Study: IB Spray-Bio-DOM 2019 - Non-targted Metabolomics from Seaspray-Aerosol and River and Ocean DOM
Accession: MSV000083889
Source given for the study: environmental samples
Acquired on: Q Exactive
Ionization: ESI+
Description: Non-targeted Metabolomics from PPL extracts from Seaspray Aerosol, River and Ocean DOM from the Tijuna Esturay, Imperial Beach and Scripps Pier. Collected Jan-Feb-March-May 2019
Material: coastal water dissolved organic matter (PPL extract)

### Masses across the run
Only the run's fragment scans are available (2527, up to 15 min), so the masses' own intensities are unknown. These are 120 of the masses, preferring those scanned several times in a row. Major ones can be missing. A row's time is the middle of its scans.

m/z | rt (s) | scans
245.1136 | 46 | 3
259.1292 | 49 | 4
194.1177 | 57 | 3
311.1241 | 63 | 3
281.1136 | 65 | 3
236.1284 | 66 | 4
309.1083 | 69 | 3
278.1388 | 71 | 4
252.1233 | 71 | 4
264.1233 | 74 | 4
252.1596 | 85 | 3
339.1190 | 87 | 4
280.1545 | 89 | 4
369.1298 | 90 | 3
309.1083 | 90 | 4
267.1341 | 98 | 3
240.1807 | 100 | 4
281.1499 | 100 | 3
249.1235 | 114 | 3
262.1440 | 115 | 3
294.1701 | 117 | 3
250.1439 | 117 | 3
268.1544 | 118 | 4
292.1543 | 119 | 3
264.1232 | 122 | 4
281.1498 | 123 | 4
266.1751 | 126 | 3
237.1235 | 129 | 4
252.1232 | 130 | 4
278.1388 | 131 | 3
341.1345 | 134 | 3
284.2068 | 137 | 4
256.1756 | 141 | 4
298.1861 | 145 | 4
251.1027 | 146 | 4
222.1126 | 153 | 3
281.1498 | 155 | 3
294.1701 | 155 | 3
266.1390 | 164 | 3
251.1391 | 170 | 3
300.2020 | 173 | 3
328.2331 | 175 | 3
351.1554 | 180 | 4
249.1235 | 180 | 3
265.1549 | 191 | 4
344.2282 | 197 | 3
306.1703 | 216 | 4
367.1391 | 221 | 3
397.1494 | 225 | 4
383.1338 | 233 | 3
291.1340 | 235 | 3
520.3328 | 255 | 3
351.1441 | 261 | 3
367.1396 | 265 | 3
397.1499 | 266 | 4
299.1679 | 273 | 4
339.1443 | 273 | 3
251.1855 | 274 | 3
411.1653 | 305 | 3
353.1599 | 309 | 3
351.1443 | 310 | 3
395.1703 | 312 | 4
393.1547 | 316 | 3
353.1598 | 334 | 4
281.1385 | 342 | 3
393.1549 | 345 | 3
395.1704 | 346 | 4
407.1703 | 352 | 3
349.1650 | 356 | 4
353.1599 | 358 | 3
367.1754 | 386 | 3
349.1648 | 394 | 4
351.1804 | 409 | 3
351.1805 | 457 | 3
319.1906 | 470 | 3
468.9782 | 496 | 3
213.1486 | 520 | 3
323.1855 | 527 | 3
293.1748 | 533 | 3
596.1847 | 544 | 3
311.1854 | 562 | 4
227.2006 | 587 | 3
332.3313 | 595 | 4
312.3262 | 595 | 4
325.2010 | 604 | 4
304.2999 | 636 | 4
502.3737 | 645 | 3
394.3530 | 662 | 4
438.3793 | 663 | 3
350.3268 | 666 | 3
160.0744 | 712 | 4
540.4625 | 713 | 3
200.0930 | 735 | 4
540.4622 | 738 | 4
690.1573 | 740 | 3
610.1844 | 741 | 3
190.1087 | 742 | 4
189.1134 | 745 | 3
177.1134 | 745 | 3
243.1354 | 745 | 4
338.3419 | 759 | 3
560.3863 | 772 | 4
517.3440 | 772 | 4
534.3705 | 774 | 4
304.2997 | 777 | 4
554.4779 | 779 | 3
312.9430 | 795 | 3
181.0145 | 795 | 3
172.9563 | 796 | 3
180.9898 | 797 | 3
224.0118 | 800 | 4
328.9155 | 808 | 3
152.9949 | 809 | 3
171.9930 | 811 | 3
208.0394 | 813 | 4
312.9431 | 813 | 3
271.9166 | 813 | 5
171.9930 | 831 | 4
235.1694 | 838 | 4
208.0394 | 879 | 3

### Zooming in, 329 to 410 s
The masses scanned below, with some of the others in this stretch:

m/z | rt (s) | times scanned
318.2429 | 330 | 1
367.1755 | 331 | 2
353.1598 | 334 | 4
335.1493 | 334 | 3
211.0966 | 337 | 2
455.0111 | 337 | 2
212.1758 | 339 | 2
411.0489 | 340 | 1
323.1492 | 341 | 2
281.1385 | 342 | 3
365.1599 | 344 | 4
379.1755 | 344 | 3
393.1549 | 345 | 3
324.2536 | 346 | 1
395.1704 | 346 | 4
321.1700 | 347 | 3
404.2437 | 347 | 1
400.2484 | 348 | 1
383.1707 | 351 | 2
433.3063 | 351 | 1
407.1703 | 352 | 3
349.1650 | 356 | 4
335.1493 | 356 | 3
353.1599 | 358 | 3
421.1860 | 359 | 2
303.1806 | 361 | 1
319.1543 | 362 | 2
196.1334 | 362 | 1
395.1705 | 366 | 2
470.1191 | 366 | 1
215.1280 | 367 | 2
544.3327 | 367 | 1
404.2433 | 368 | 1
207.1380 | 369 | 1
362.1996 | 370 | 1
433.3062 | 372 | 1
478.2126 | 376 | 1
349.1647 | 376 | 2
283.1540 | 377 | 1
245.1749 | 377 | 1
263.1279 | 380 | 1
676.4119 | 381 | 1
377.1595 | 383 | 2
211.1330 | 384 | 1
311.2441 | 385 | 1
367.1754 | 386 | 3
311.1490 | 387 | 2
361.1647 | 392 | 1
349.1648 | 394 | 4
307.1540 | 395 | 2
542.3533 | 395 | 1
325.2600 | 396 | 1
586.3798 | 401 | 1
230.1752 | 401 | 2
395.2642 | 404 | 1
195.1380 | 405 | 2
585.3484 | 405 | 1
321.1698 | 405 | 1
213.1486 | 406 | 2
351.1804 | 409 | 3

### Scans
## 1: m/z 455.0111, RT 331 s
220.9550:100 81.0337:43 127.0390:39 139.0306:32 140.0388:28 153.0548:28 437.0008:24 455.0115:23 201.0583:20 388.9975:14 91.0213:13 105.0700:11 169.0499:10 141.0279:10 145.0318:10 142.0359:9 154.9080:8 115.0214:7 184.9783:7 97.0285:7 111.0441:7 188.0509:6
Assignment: Precursor loses H2O to 437.0008. Small ions: 169.0499 C8H9O4+, 153.0548 C8H9O3+, 127.0390 C6H7O3+, 111.0441 C6H7O2+, 105.0700 C8H9+, 97.0285 C5H5O2+, 81.0337 C5H5O+. No formula scored well. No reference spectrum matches.

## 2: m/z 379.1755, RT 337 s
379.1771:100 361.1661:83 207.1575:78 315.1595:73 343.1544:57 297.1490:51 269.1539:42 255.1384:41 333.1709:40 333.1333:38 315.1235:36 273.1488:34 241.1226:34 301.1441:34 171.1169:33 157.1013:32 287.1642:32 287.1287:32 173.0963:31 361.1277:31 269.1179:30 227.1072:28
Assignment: Likely formula C20H26O7 ([M+H]+, ion C20H27O7+).
Fragment ions: 157.1013 C12H13+ | 171.1169 C13H15+ | 173.0963 C12H13O+ | 227.1072 C15H15O2+ | 241.1226 C16H17O2+ | 255.1384 C17H19O2+ | 269.1179 C17H17O3+ | 269.1539 C18H21O2+ | 273.1488 C17H21O3+ | 287.1287 C17H19O4+ (C3H8O3 lost) | 287.1642 C18H23O3+ (C2H4O4 lost) | 297.1490 C19H21O3+ | 301.1441 C18H21O4+ (C2H6O3 lost) | 315.1235 C18H19O5+ | 315.1595 C19H23O4+ (CH2O2 + H2O lost) | 333.1333 C18H21O6+ (C2H6O lost) | 333.1709 C19H25O5+ (CH2O2 lost) | 343.1544 C20H23O5+ (2 H2O lost) | 379.1771 C20H27O7+ (precursor)

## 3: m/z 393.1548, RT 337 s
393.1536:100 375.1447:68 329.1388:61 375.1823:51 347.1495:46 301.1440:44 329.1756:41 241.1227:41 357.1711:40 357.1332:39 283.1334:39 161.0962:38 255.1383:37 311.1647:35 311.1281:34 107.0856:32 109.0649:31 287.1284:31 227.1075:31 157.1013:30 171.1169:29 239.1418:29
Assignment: Likely formula C20H24O8 ([M+H]+, ion C20H25O8+).
Fragment ions: 107.0856 C8H11+ | 109.0649 C7H9O+ | 157.1013 C12H13+ | 161.0962 C11H13O+ | 171.1169 C13H15+ | 227.1075 C15H15O2+ | 241.1227 C16H17O2+ | 255.1383 C17H19O2+ | 283.1334 C18H19O3+ | 287.1284 C17H19O4+ | 301.1440 C18H21O4+ (C2H4O4 lost) | 311.1281 C19H19O4+ | 329.1388 C19H21O5+ (CH2O2 + H2O lost) | 347.1495 C19H23O6+ (CH2O2 lost) | 357.1332 C20H21O6+ (2 H2O lost) | 375.1447 C20H23O7+ (H2O lost) | 393.1536 C20H25O8+ (precursor)

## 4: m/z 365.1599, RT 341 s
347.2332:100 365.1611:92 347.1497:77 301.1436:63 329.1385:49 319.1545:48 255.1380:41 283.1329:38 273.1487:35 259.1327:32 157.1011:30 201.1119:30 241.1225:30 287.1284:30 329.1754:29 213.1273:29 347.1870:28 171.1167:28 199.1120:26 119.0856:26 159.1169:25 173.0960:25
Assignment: Likely formula C19H24O7 ([M+H]+, ion C19H25O7+).
Fragment ions: 119.0856 C9H11+ | 157.1011 C12H13+ | 159.1169 C12H15+ | 171.1167 C13H15+ | 173.0960 C12H13O+ | 199.1120 C14H15O+ | 201.1119 C10H17O4+ | 213.1273 C15H17O+ | 241.1225 C16H17O2+ | 255.1380 C17H19O2+ | 259.1327 C16H19O3+ | 273.1487 C17H21O3+ (C2H4O4 lost) | 283.1329 C18H19O3+ | 287.1284 C17H19O4+ (C2H6O3 lost) | 301.1436 C18H21O4+ (CH2O2 + H2O lost) | 319.1545 C18H23O5+ (CH2O2 lost) | 329.1385 C19H21O5+ (2 H2O lost) | 347.1497 C19H23O6+ (H2O lost) | 365.1611 C19H25O7+ (precursor)

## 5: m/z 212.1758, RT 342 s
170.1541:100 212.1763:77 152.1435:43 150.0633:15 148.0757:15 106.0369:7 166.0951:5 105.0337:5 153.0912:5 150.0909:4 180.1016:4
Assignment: Ion formula probably C11H22N3O+.
Fragment ions: 105.0337 C7H5O+ | 152.1435 C10H18N+ (CH4N2O lost) | 170.1541 C10H20NO+ (CH2N2 lost) | 212.1763 C11H22N3O+ (precursor)

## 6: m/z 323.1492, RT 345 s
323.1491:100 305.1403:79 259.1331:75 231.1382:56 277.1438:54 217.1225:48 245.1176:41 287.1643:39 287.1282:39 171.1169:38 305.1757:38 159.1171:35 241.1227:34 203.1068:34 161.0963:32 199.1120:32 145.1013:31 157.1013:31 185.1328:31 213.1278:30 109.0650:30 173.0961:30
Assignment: Likely formula C17H22O6 ([M+H]+, ion C17H23O6+).
Fragment ions: 109.0650 C7H9O+ | 145.1013 C11H13+ | 157.1013 C12H13+ | 159.1171 C12H15+ | 161.0963 C11H13O+ | 171.1169 C13H15+ | 173.0961 C12H13O+ | 185.1328 C14H17+ | 199.1120 C14H15O+ | 203.1068 C13H15O2+ | 213.1278 C15H17O+ | 217.1225 C14H17O2+ | 231.1382 C15H19O2+ (C2H4O4 lost) | 241.1227 C16H17O2+ | 245.1176 C15H17O3+ (C2H6O3 lost) | 259.1331 C16H19O3+ (CH2O2 + H2O lost) | 277.1438 C16H21O4+ (CH2O2 lost) | 287.1282 C17H19O4+ (2 H2O lost) | 323.1491 C17H23O6+ (precursor)

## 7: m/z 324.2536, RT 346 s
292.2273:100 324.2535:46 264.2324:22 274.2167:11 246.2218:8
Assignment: Likely formula C19H33NO3 ([M+H]+, ion C19H34NO3+).
Fragment ions: 246.2218 C17H28N+ (C2H6O3 lost) | 264.2324 C17H30NO+ (C2H4O2 lost) | 274.2167 C18H28NO+ | 292.2273 C18H30NO2+ (CH4O lost) | 324.2535 C19H34NO3+ (precursor)

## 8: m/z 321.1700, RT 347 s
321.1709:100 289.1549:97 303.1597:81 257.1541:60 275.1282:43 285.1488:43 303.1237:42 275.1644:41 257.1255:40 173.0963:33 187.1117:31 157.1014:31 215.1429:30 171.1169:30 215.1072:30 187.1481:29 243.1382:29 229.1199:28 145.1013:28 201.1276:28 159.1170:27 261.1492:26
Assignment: Likely formula C18H24O5 ([M+H]+, ion C18H25O5+).
Fragment ions: 145.1013 C11H13+ | 157.1014 C12H13+ | 159.1170 C12H15+ | 171.1169 C13H15+ | 173.0963 C12H13O+ | 187.1117 C13H15O+ | 187.1481 C14H19+ | 201.1276 C14H17O+ | 215.1072 C14H15O2+ | 215.1429 C15H19O+ | 243.1382 C16H19O2+ (C2H6O3 lost) | 257.1541 C17H21O2+ (CH2O2 + H2O lost) | 261.1492 C16H21O3+ (C2H4O2 lost) | 275.1282 C16H19O4+ (C2H6O lost) | 275.1644 C17H23O3+ (CH2O2 lost) | 285.1488 C18H21O3+ (2 H2O lost) | 303.1597 C18H23O4+ (H2O lost) | 321.1709 C18H25O5+ (precursor)

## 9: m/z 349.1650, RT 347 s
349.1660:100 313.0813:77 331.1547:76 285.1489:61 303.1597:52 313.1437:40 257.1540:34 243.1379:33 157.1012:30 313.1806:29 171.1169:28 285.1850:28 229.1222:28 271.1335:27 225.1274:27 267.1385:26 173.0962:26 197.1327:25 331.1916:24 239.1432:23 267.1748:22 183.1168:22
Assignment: Likely formula C19H24O6 ([M+H]+, ion C19H25O6+).
Fragment ions: 157.1012 C12H13+ | 171.1169 C13H15+ | 173.0962 C12H13O+ | 183.1168 C14H15+ | 197.1327 C15H17+ | 225.1274 C16H17O+ | 229.1222 C15H17O2+ | 239.1432 C17H19O+ | 243.1379 C16H19O2+ | 257.1540 C17H21O2+ (C2H4O4 lost) | 267.1385 C18H19O2+ | 271.1335 C17H19O3+ (C2H6O3 lost) | 285.1489 C18H21O3+ (CH2O2 + H2O lost) | 303.1597 C18H23O4+ (CH2O2 lost) | 313.1437 C19H21O4+ (2 H2O lost) | 331.1547 C19H23O5+ (H2O lost) | 349.1660 C19H25O6+ (precursor)

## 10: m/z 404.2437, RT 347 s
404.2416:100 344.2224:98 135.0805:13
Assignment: Likely formula C23H33NO5 ([M+H]+, ion C23H34NO5+).
Fragment ions: 135.0805 C9H11O+ | 344.2224 C21H30NO3+ (C2H4O2 lost) | 404.2416 C23H34NO5+ (precursor)

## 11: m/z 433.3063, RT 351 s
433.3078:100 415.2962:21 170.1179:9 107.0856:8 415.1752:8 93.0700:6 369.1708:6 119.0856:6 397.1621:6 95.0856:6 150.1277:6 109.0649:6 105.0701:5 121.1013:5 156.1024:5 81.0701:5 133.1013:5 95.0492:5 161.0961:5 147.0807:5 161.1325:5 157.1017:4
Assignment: Ion formula probably C25H41N2O4+. This scan alone may not settle the call.
Fragment ions: 81.0701 C6H9+ | 93.0700 C7H9+ | 95.0492 C6H7O+ | 95.0856 C7H11+ | 105.0701 C8H9+ | 107.0856 C8H11+ | 109.0649 C7H9O+ | 119.0856 C9H11+ | 121.1013 C9H13+ | 133.1013 C10H13+ | 147.0807 C10H11O+ | 150.1277 C10H16N+ | 156.1024 C8H14NO2+ | 157.1017 C12H13+ | 161.0961 C11H13O+ | 161.1325 C12H17+ | 170.1179 C9H16NO2+ | 415.2962 C25H39N2O3+ (H2O lost) | 433.3078 C25H41N2O4+ (precursor)

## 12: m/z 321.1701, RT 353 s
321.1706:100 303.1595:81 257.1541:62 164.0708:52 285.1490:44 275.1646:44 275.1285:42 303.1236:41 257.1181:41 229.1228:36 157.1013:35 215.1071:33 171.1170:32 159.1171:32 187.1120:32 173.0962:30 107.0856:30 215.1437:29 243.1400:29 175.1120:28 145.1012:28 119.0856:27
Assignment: Likely formula C18H24O5 ([M+H]+, ion C18H25O5+).
Fragment ions: 107.0856 C8H11+ | 119.0856 C9H11+ | 145.1012 C11H13+ | 157.1013 C12H13+ | 159.1171 C12H15+ | 171.1170 C13H15+ | 173.0962 C12H13O+ | 175.1120 C12H15O+ | 187.1120 C13H15O+ | 215.1071 C14H15O2+ | 215.1437 C15H19O+ | 229.1228 C15H17O2+ (C3H8O3 lost) | 257.1181 C16H17O3+ | 257.1541 C17H21O2+ (CH2O2 + H2O lost) | 275.1285 C16H19O4+ (C2H6O lost) | 275.1646 C17H23O3+ (CH2O2 lost) | 285.1490 C18H21O3+ (2 H2O lost) | 303.1595 C18H23O4+ (H2O lost) | 321.1706 C18H25O5+ (precursor)

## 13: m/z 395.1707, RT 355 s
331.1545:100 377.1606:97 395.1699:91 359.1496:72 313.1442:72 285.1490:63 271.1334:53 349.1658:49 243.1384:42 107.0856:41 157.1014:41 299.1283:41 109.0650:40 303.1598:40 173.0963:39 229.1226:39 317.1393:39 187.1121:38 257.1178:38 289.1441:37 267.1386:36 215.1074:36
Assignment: Likely formula C20H26O8 ([M+H]+, ion C20H27O8+).
Fragment ions: 107.0856 C8H11+ | 109.0650 C7H9O+ | 157.1014 C12H13+ | 173.0963 C12H13O+ | 187.1121 C13H15O+ | 215.1074 C14H15O2+ | 229.1226 C15H17O2+ | 243.1384 C16H19O2+ | 257.1178 C16H17O3+ | 267.1386 C18H19O2+ | 271.1334 C17H19O3+ | 285.1490 C18H21O3+ | 289.1441 C17H21O4+ | 299.1283 C18H19O4+ | 303.1598 C18H23O4+ (C2H4O4 lost) | 313.1442 C19H21O4+ | 317.1393 C18H21O5+ (C2H6O3 lost) | 331.1545 C19H23O5+ (CH2O2 + H2O lost) | 349.1658 C19H25O6+ (CH2O2 lost) | 359.1496 C20H23O6+ (2 H2O lost) | 377.1606 C20H25O7+ (H2O lost) | 395.1699 C20H27O8+ (precursor)

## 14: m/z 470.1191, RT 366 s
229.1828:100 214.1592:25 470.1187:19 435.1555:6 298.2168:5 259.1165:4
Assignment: Formula candidates: C25H25ClNO4S+ 0.11. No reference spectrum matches.

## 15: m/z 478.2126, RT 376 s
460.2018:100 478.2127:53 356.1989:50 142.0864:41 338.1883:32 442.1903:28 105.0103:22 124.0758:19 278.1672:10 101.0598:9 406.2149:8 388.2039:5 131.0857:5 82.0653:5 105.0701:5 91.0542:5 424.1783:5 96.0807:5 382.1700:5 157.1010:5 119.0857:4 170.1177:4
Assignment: Precursor loses H2O to 460.2018. Small ions: 142.0864 C7H12NO2+, 124.0758 C7H10NO+, 101.0598 C5H9O2+. Formula candidates: C23H38Cl2NO5+ 0.11. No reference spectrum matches.

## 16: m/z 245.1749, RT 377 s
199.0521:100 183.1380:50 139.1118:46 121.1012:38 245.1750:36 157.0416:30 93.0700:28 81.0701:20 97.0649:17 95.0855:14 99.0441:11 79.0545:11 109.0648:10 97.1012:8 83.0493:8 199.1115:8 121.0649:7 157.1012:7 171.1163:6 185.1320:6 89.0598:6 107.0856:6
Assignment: Composition C13H25O4+; not identified further.
Fragment ions: 79.0545 C6H7+ | 81.0701 C6H9+ | 83.0493 C5H7O+ | 89.0598 C4H9O2+ | 93.0700 C7H9+ | 95.0855 C7H11+ | 97.0649 C6H9O+ | 97.1012 C7H13+ | 99.0441 C5H7O2+ | 107.0856 C8H11+ | 109.0648 C7H9O+ | 121.0649 C8H9O+ | 121.1012 C9H13+ | 139.1118 C9H15O+ | 157.1012 C12H13+ | 183.1380 C11H19O2+ (C2H6O2 lost) | 245.1750 C13H25O4+ (precursor)

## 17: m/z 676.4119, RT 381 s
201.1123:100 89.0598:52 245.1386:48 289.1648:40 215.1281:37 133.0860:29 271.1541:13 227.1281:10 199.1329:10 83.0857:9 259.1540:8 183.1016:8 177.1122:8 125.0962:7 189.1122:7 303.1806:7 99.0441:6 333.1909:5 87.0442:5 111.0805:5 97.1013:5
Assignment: Likely formula C30H58O15 ([M+NH4]+, ion C30H62NO15+).
Fragment ions: 83.0857 C6H11+ | 87.0442 C4H7O2+ | 89.0598 C4H9O2+ | 97.1013 C7H13+ | 99.0441 C5H7O2+ | 111.0805 C7H11O+ | 125.0962 C8H13O+ | 133.0860 C6H13O3+ | 177.1122 C8H17O4+ | 183.1016 C10H15O3+ | 189.1122 C9H17O4+ | 199.1329 C11H19O3+ | 201.1123 C10H17O4+ | 215.1281 C11H19O4+ | 227.1281 C12H19O4+ | 245.1386 C12H21O5+ | 259.1540 C13H23O5+ | 271.1541 C14H23O5+ | 289.1648 C14H25O6+ | 303.1806 C15H27O6+ | 333.1909 C16H29O7+
Ranked candidates for C30H58O15 [M+NH4]+: O=C(O)CCCCCCC(=O)OCCOCCOCCOCCOCCOCCOCCOCCOCCOCCOCCO (in silico): 0.07 | O=C(CCCCCCC(=O)OCCOCCOCCOCCOCCOCCO)OCCOCCOCCOCCOCCO (in silico): 0.04 | none of these: 0.89

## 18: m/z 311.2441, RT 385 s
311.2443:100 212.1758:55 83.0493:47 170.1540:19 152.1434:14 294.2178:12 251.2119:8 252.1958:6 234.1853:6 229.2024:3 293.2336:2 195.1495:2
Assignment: Likely formula C16H30N4O2 ([M+H]+, ion C16H31N4O2+).
Fragment ions: 83.0493 C5H7O+ | 152.1434 C10H18N+ | 170.1540 C10H20NO+ | 195.1495 C11H19N2O+ | 212.1758 C11H22N3O+ (C5H9NO lost) | 229.2024 C11H25N4O+ (C5H6O lost) | 234.1853 C15H24NO+ (CH7N3O lost) | 251.2119 C15H27N2O+ (CH4N2O lost) | 252.1958 C15H26NO2+ (CH5N3 lost) | 293.2336 C16H29N4O+ (H2O lost) | 294.2178 C16H28N3O2+ (NH3 lost) | 311.2443 C16H31N4O2+ (precursor)

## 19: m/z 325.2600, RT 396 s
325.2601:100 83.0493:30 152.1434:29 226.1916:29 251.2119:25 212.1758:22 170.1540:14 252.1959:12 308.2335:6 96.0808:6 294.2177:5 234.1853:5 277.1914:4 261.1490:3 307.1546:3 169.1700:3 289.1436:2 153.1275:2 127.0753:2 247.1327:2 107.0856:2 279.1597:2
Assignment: Ion formula probably C17H33N4O2+.
Fragment ions: 83.0493 C5H7O+ | 96.0808 C6H10N+ | 107.0856 C8H11+ | 127.0753 C7H11O2+ | 152.1434 C10H18N+ | 153.1275 C10H17O+ | 169.1700 C10H21N2+ | 170.1540 C10H20NO+ | 212.1758 C11H22N3O+ | 226.1916 C12H24N3O+ (C5H9NO lost) | 234.1853 C15H24NO+ (C2H9N3O lost) | 251.2119 C15H27N2O+ (C2H6N2O lost) | 252.1959 C15H26NO2+ (C2H7N3 lost) | 294.2177 C16H28N3O2+ (CH5N lost) | 308.2335 C17H30N3O2+ (NH3 lost) | 325.2601 C17H33N4O2+ (precursor)

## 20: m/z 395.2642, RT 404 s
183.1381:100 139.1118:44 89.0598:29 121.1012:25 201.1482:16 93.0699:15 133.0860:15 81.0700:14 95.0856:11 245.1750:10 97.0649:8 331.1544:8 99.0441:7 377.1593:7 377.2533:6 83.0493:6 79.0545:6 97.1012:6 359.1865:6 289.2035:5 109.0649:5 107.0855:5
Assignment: Likely formula C19H38O8 ([M+H]+, ion C19H39O8+). Likely class: Fatty Acyls.
Fragment ions: 79.0545 C6H7+ | 81.0700 C6H9+ | 83.0493 C5H7O+ | 89.0598 C4H9O2+ | 93.0699 C7H9+ | 95.0856 C7H11+ | 97.0649 C6H9O+ | 97.1012 C7H13+ | 99.0441 C5H7O2+ | 107.0855 C8H11+ | 109.0649 C7H9O+ | 121.1012 C9H13+ | 133.0860 C6H13O3+ | 139.1118 C9H15O+ | 183.1381 C11H19O2+ | 201.1482 C11H21O3+ | 245.1750 C13H25O4+ | 377.2533 C19H37O7+ (H2O lost)
Ranked candidates for C19H38O8 [M+H]+: O=C(CCCCCCCCO)OCCOCCOCCOCCOCCO (in silico): 0.14 | none of these: 0.86

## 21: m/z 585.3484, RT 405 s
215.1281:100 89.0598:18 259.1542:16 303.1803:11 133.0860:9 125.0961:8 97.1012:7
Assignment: Likely formula C27H52O13 ([M+H]+, ion C27H53O13+).
Fragment ions: 89.0598 C4H9O2+ | 97.1012 C7H13+ | 125.0961 C8H13O+ | 133.0860 C6H13O3+ | 215.1281 C11H19O4+ | 259.1542 C13H23O5+ | 303.1803 C15H27O6+
Ranked candidates for C27H52O13 [M+H]+: O=C(O)CCCCCCCC(=O)OCCOCCOCCOCCOCCOCCOCCOCCOCCO (in silico): 0.09 | O=C(CCCCCCCC(=O)OCCOCCOCCOCCOCCO)OCCOCCOCCOCCO (in silico): 0.08 | none of these: 0.83

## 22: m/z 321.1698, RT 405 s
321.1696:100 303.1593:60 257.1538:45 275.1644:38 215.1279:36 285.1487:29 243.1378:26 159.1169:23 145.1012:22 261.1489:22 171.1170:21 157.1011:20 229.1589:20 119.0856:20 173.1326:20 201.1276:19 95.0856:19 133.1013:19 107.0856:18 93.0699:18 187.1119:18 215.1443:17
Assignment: Likely formula C18H24O5 ([M+H]+, ion C18H25O5+).
Fragment ions: 93.0699 C7H9+ | 95.0856 C7H11+ | 107.0856 C8H11+ | 119.0856 C9H11+ | 133.1013 C10H13+ | 145.1012 C11H13+ | 157.1011 C12H13+ | 159.1169 C12H15+ | 171.1170 C13H15+ | 173.1326 C13H17+ | 187.1119 C13H15O+ | 201.1276 C14H17O+ | 215.1279 C11H19O4+ | 229.1589 C16H21O+ (C2H4O4 lost) | 243.1378 C16H19O2+ (C2H6O3 lost) | 257.1538 C17H21O2+ (CH2O2 + H2O lost) | 261.1489 C16H21O3+ (C2H4O2 lost) | 275.1644 C17H23O3+ (CH2O2 lost) | 285.1487 C18H21O3+ (2 H2O lost) | 303.1593 C18H23O4+ (H2O lost) | 321.1696 C18H25O5+ (precursor)

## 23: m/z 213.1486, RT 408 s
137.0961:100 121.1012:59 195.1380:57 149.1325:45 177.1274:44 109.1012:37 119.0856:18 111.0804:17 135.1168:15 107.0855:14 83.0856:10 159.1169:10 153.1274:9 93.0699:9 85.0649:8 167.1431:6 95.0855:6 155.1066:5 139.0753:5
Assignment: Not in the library, but it fragments like Loliolide (CC1(C)CC(O)CC2(C)OC(=O)C=C12) offset by +16.0313 = +CH4. (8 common, 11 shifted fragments) So [M+H]+ of C12H20O3. Treat the relationship as a lead only.
Fragment ions: 93.0699 C7H9+ | 95.0855 C7H11+ | 107.0855 C8H11+ | 109.1012 C8H13+ | 111.0804 C7H11O+ | 119.0856 C9H11+ | 121.1012 C9H13+ (C3H8O3 lost) | 135.1168 C10H15+ (C2H6O3 lost) | 137.0961 C9H13O+ (C3H8O2 lost) | 139.0753 C8H11O2+ (C4H10O lost) | 149.1325 C11H17+ (CH2O2 + H2O lost) | 153.1274 C10H17O+ (C2H4O2 lost) | 159.1169 C12H15+ (3 H2O lost) | 167.1431 C11H19O+ (CH2O2 lost) | 177.1274 C12H17O+ (2 H2O lost) | 195.1380 C12H19O2+ (H2O lost)

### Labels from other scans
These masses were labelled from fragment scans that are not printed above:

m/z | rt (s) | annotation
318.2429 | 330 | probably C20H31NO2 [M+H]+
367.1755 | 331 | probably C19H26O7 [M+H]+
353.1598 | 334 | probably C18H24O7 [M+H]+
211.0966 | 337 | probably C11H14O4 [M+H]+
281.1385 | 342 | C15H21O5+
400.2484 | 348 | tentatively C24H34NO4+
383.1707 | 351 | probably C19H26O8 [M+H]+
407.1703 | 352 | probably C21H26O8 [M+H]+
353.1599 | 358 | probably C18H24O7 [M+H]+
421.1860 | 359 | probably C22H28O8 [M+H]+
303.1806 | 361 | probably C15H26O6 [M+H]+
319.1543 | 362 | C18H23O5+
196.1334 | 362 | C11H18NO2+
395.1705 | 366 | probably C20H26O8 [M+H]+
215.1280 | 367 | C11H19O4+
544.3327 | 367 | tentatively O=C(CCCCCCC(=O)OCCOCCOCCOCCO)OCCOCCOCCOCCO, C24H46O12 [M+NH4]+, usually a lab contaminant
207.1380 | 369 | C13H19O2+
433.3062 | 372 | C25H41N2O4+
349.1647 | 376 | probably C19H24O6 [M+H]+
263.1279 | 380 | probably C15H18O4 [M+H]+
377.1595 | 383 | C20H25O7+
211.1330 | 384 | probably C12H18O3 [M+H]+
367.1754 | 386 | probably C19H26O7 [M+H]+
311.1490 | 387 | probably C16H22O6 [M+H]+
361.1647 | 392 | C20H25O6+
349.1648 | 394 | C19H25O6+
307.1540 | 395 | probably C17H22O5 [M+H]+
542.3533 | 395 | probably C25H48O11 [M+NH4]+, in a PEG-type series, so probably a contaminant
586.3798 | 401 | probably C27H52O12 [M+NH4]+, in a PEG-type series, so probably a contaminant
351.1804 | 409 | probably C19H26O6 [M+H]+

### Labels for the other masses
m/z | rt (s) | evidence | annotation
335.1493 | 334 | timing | probably [M+H-H2O]+ of the molecule that gives 353.1598 (C18H24O7)
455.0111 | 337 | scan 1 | unlabelled
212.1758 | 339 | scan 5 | tentatively C11H22N3O+
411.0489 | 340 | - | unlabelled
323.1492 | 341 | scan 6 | probably C17H22O6 [M+H]+
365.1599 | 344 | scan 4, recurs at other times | probably C19H24O7 [M+H]+ (perhaps background, or a peak's tail)
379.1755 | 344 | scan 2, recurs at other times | probably C20H26O7 [M+H]+ (perhaps background, or a peak's tail)
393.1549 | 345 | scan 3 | probably C20H24O8 [M+H]+
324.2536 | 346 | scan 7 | probably C19H33NO3 [M+H]+
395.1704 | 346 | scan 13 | probably C20H26O8 [M+H]+
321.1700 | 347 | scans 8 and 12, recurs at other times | probably C18H24O5 [M+H]+ (perhaps background, or a peak's tail)
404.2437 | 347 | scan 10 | probably C23H33NO5 [M+H]+
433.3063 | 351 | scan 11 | tentatively C25H41N2O4+
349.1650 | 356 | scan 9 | probably C19H24O6 [M+H]+
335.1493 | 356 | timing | probably [M+H-H2O]+ of the molecule that gives 353.1599 (C18H24O7)
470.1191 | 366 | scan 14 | unlabelled
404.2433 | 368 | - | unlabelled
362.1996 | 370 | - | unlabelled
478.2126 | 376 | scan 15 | unlabelled
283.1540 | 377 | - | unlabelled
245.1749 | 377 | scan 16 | C13H25O4+
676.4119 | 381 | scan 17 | probably C30H58O15 [M+NH4]+, in a PEG-type series, so probably a contaminant
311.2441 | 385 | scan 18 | probably C16H30N4O2 [M+H]+
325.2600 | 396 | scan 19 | tentatively C17H33N4O2+
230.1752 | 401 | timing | probably [M+NH4]+ of the molecule that gives 213.1486 (C12H20O3)
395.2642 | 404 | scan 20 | probably C19H38O8 [M+H]+, in a PEG-type series, so probably a contaminant
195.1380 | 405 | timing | probably [M+H-H2O]+ of the molecule that gives 213.1486 (C12H20O3)
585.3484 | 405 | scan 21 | probably C27H52O13 [M+H]+
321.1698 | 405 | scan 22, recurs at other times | probably C18H24O5 [M+H]+ (perhaps background, or a peak's tail)
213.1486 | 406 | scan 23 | probably C12H20O3 [M+H]+

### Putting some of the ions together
- At 334 s, 2 masses probably come from one molecule, C18H24O7: 353.1598 [M+H]+ and 335.1493 [M+H-H2O]+.
- At 358 s, 2 masses probably come from one molecule, C18H24O7: 353.1599 [M+H]+ and 335.1493 [M+H-H2O]+.
- At 406 s, 3 masses probably come from one molecule, C12H20O3: 213.1486 [M+H]+, 230.1752 [M+NH4]+ and 195.1380 [M+H-H2O]+.